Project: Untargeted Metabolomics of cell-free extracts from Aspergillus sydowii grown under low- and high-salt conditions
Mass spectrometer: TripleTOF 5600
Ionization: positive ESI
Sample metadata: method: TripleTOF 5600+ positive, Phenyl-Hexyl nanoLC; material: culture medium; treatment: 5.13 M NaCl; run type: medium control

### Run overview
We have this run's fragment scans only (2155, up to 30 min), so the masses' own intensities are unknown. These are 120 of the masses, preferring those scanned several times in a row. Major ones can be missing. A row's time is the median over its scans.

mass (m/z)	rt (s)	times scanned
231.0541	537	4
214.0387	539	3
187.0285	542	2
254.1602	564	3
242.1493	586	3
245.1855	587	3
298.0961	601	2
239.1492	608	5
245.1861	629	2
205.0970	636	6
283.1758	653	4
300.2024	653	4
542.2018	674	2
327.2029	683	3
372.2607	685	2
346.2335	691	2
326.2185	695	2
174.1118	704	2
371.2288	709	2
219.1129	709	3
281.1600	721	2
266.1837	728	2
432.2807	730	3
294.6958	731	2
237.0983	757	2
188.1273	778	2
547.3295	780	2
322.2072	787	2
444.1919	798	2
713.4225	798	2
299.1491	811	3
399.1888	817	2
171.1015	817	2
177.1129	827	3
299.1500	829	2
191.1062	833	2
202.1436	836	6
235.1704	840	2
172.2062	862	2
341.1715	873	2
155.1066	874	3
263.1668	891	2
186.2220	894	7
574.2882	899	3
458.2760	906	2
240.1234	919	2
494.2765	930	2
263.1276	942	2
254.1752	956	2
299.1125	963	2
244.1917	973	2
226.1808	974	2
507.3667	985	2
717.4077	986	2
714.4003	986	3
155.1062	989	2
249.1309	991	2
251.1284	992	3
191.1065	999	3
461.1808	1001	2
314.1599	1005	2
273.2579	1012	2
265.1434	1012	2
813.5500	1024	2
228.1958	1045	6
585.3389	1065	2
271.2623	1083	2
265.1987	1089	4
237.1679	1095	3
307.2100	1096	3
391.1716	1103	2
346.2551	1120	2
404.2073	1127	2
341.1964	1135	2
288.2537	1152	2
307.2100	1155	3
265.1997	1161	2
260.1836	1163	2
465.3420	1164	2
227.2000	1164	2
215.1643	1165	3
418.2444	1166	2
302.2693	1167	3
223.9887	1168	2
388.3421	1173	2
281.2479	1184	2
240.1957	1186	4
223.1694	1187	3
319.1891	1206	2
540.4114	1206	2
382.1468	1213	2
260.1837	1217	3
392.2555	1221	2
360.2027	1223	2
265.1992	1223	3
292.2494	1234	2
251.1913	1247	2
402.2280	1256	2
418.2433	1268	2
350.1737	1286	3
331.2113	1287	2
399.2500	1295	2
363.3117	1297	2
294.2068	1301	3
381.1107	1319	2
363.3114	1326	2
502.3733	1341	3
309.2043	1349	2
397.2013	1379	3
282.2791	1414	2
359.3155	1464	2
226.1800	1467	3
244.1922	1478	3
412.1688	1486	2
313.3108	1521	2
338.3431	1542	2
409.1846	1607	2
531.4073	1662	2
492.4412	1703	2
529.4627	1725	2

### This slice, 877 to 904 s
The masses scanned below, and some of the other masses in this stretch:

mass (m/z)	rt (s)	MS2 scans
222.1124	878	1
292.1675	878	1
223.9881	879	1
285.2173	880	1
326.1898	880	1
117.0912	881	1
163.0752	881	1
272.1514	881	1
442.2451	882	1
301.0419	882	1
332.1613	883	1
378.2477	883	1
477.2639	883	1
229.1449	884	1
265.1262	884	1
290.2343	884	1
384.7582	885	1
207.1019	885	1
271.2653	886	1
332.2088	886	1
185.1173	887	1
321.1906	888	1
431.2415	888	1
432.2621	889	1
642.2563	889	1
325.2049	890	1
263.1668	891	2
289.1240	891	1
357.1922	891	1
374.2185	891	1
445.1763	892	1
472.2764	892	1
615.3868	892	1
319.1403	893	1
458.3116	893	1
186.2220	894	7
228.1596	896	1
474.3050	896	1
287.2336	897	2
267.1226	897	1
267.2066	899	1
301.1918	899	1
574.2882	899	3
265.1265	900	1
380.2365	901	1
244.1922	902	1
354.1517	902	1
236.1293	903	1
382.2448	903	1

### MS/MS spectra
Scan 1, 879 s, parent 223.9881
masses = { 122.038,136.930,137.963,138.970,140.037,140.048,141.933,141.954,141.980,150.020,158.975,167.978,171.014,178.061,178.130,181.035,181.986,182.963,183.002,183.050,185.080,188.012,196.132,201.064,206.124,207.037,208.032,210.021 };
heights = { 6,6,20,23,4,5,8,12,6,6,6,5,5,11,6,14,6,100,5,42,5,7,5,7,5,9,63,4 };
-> Reads as inorganic or metal-containing ion.

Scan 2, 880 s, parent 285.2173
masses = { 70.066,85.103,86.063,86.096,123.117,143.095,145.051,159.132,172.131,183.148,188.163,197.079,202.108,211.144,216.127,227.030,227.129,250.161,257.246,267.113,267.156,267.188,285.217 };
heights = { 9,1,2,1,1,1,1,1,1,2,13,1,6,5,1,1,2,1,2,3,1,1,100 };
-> By mass alone: 86.096 C5H12N+, 70.066 C4H8N+.

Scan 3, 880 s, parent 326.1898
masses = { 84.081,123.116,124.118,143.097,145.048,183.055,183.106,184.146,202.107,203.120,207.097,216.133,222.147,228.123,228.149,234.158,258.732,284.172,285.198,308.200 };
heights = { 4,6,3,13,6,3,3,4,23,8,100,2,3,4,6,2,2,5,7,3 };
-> Formula candidates: C12H28N3O7+, score 0.23; C16H28N3O2S+, score 0.08.

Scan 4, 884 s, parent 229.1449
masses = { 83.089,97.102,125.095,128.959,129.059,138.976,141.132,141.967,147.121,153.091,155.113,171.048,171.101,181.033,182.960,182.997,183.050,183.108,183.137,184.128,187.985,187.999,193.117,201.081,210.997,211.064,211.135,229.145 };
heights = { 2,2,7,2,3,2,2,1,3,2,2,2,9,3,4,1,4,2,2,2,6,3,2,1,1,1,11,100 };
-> Tentative composition C12H21O4+. The call may need more than this one scan.

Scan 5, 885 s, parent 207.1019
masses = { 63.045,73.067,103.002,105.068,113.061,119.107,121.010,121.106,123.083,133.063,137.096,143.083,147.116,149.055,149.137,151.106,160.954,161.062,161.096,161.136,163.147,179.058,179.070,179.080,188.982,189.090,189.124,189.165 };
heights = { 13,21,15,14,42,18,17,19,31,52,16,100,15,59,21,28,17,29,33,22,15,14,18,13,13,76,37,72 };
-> Tentative composition C12H15O3+.

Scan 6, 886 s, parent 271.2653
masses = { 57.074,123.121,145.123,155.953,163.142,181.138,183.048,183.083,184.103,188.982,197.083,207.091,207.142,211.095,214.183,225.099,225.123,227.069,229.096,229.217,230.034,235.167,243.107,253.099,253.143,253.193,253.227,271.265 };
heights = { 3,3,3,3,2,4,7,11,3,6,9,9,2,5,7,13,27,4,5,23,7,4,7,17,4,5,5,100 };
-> Tentative composition C17H35O2+. A better scan would help confirm this.

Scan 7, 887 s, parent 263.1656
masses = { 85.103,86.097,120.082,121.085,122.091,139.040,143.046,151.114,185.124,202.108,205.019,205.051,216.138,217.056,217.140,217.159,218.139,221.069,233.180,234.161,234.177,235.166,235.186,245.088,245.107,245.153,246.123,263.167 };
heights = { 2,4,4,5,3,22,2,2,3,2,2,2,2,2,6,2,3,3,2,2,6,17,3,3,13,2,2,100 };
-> By mass alone: 139.040 C7H7O3+, 86.097 C5H12N+.

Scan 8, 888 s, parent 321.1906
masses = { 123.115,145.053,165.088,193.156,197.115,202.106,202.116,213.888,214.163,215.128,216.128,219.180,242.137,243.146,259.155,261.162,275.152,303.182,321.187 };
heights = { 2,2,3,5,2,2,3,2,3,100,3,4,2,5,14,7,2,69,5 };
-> Tentative composition C15H29O7+. This ion alone may not settle the call.
Fragment ions:
m/z 303.182 C15H27O6+
m/z 259.155 C13H23O5+
m/z 215.128 C11H19O4+

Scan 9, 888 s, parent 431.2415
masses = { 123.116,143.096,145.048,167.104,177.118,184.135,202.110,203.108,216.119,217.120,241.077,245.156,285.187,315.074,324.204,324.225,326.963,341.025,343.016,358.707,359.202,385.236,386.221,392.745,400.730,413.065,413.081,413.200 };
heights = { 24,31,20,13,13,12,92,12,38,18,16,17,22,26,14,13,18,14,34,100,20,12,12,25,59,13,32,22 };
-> Mass differences fit CH3NO to 386.221, CH2O2 to 385.236, C6H10O4 to 285.187.

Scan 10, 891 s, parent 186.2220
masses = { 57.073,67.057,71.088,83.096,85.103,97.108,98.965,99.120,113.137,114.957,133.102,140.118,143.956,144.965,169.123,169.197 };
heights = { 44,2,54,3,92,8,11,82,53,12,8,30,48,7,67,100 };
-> Mass differences fit NH3 to 169.197. By mass alone: 169.197 C12H25+.

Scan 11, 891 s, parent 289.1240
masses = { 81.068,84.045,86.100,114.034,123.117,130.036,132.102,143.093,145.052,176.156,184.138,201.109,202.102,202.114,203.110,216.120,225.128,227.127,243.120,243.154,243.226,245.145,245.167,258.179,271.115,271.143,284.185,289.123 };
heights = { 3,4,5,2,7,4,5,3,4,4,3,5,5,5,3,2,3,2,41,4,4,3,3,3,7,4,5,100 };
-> Mass differences fit H2O to 271.115, CH2O2 to 243.120. By mass alone: 143.093 C5H11N4O+, 123.117 C9H15+, 84.045 C4H6NO+.

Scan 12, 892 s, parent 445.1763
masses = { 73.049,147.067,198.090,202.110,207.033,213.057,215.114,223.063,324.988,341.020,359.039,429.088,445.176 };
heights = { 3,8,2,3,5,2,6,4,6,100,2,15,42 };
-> Reads as siloxane background ion.

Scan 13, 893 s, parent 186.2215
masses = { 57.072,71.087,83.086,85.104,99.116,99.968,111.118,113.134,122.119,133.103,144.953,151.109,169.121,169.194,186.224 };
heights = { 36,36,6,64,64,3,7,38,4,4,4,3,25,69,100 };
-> The ion is C12H28N+. A better scan would help confirm this.

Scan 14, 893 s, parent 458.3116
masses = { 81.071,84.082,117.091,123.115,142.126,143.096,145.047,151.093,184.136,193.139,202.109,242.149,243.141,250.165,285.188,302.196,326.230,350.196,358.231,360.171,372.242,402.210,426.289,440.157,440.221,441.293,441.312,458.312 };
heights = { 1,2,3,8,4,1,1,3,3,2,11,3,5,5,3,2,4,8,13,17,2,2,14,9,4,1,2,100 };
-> Mass differences fit CH4O to 426.289. By mass alone: 84.082 C5H10N+, 81.071 C6H9+.

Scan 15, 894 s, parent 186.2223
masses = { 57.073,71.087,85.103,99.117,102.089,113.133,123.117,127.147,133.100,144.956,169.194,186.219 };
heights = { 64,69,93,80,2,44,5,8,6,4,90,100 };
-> By mass alone: 113.133 C8H17+, 99.117 C7H15+, 85.103 C6H13+.

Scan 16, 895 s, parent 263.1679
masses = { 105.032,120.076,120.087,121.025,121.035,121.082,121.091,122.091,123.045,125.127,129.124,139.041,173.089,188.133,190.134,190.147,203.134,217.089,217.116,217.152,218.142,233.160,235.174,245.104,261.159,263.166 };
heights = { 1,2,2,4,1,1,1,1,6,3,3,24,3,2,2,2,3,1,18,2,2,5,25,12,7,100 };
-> Mass differences fit CO to 235.174, CH2O to 233.160.

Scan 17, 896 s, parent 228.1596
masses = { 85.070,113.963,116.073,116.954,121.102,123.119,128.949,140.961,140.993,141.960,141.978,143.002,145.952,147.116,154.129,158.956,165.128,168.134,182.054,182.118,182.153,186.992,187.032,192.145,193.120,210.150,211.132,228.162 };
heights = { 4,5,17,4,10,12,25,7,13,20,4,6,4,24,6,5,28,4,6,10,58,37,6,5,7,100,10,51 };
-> Tentative composition C12H22NO3+. This ion alone may not settle the call.
Fragment ions:
m/z 228.162 precursor
m/z 210.150 C12H20NO2+
m/z 182.153 C11H20NO+
m/z 182.118 C10H16NO2+
m/z 165.128 C11H17O+
m/z 147.116 C11H15+
m/z 121.102 C9H13+

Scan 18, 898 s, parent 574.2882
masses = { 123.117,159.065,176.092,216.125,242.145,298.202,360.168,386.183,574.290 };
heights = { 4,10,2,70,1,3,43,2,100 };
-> Tentative composition C27H44NO12+.
Fragment ions:
m/z 574.290 precursor
m/z 360.168 C16H26NO8+
m/z 298.202 C16H28NO4+
m/z 216.125 C10H18NO4+
m/z 159.065 C7H11O4+
m/z 123.117 C9H15+

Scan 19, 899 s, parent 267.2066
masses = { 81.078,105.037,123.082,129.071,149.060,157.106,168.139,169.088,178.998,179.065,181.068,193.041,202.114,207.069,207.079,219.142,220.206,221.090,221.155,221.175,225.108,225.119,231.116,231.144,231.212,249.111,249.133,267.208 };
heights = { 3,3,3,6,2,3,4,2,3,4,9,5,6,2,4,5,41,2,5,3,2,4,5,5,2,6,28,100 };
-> Tentative composition C15H27N2O2+.

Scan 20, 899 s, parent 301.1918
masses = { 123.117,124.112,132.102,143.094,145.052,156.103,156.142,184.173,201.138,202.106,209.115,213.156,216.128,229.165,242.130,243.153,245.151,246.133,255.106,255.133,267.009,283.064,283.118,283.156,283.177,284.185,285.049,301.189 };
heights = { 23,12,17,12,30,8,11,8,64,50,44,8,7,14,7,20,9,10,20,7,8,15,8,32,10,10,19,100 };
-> By mass alone: 156.103 C8H14NO2+, 123.117 C9H15+.

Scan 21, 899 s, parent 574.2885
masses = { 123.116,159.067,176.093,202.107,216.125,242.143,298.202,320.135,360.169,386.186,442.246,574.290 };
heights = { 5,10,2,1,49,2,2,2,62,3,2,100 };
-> Tentative composition C27H44NO12+.
Fragment ions:
m/z 574.290 precursor
m/z 360.169 C16H26NO8+
m/z 216.125 C10H18NO4+
m/z 159.067 C7H11O4+
m/z 123.116 C9H15+

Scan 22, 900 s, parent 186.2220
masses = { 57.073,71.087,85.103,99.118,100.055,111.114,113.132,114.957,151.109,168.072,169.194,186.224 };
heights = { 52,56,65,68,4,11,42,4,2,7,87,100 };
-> By mass alone: 113.132 C8H17+, 99.118 C7H15+, 71.087 C5H11+.

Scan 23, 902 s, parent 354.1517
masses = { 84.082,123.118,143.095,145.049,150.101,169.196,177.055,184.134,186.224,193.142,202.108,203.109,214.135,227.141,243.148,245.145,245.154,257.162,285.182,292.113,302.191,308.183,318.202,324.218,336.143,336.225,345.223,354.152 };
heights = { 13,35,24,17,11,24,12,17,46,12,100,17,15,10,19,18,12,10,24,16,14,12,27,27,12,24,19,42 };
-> Mass differences fit H2O to 336.143. By mass alone: 123.118 C9H15+, 84.082 C5H10N+.

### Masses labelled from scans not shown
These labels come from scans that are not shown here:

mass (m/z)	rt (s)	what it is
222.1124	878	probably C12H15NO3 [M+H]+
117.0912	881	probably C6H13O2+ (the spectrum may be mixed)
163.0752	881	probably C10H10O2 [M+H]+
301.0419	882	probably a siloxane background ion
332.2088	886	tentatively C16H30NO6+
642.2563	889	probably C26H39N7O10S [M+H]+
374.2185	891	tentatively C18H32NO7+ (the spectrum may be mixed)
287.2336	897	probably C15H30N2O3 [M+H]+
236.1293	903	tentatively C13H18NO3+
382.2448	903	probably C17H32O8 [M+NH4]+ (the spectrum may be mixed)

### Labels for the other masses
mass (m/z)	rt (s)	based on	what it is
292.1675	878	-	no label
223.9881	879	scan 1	probably an inorganic or metal-containing ion
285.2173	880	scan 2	no label
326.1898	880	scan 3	no label
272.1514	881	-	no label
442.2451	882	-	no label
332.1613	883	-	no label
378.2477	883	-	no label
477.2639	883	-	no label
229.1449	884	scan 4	tentatively C12H21O4+
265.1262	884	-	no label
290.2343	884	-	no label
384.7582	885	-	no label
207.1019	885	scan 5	tentatively C12H15O3+
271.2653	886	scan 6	tentatively C17H35O2+
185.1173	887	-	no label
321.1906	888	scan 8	tentatively C15H29O7+
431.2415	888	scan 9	no label
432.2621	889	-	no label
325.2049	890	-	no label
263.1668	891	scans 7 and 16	no label
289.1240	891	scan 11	no label
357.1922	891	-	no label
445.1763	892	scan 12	probably a siloxane background ion
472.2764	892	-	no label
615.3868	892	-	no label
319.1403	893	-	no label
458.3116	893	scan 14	no label
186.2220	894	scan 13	probably C12H28N+
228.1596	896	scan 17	tentatively C12H22NO3+
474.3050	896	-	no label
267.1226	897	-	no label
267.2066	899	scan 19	tentatively C15H27N2O2+
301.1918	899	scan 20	no label
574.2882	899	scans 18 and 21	tentatively C27H44NO12+
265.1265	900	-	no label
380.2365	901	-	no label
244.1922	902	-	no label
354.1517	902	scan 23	no label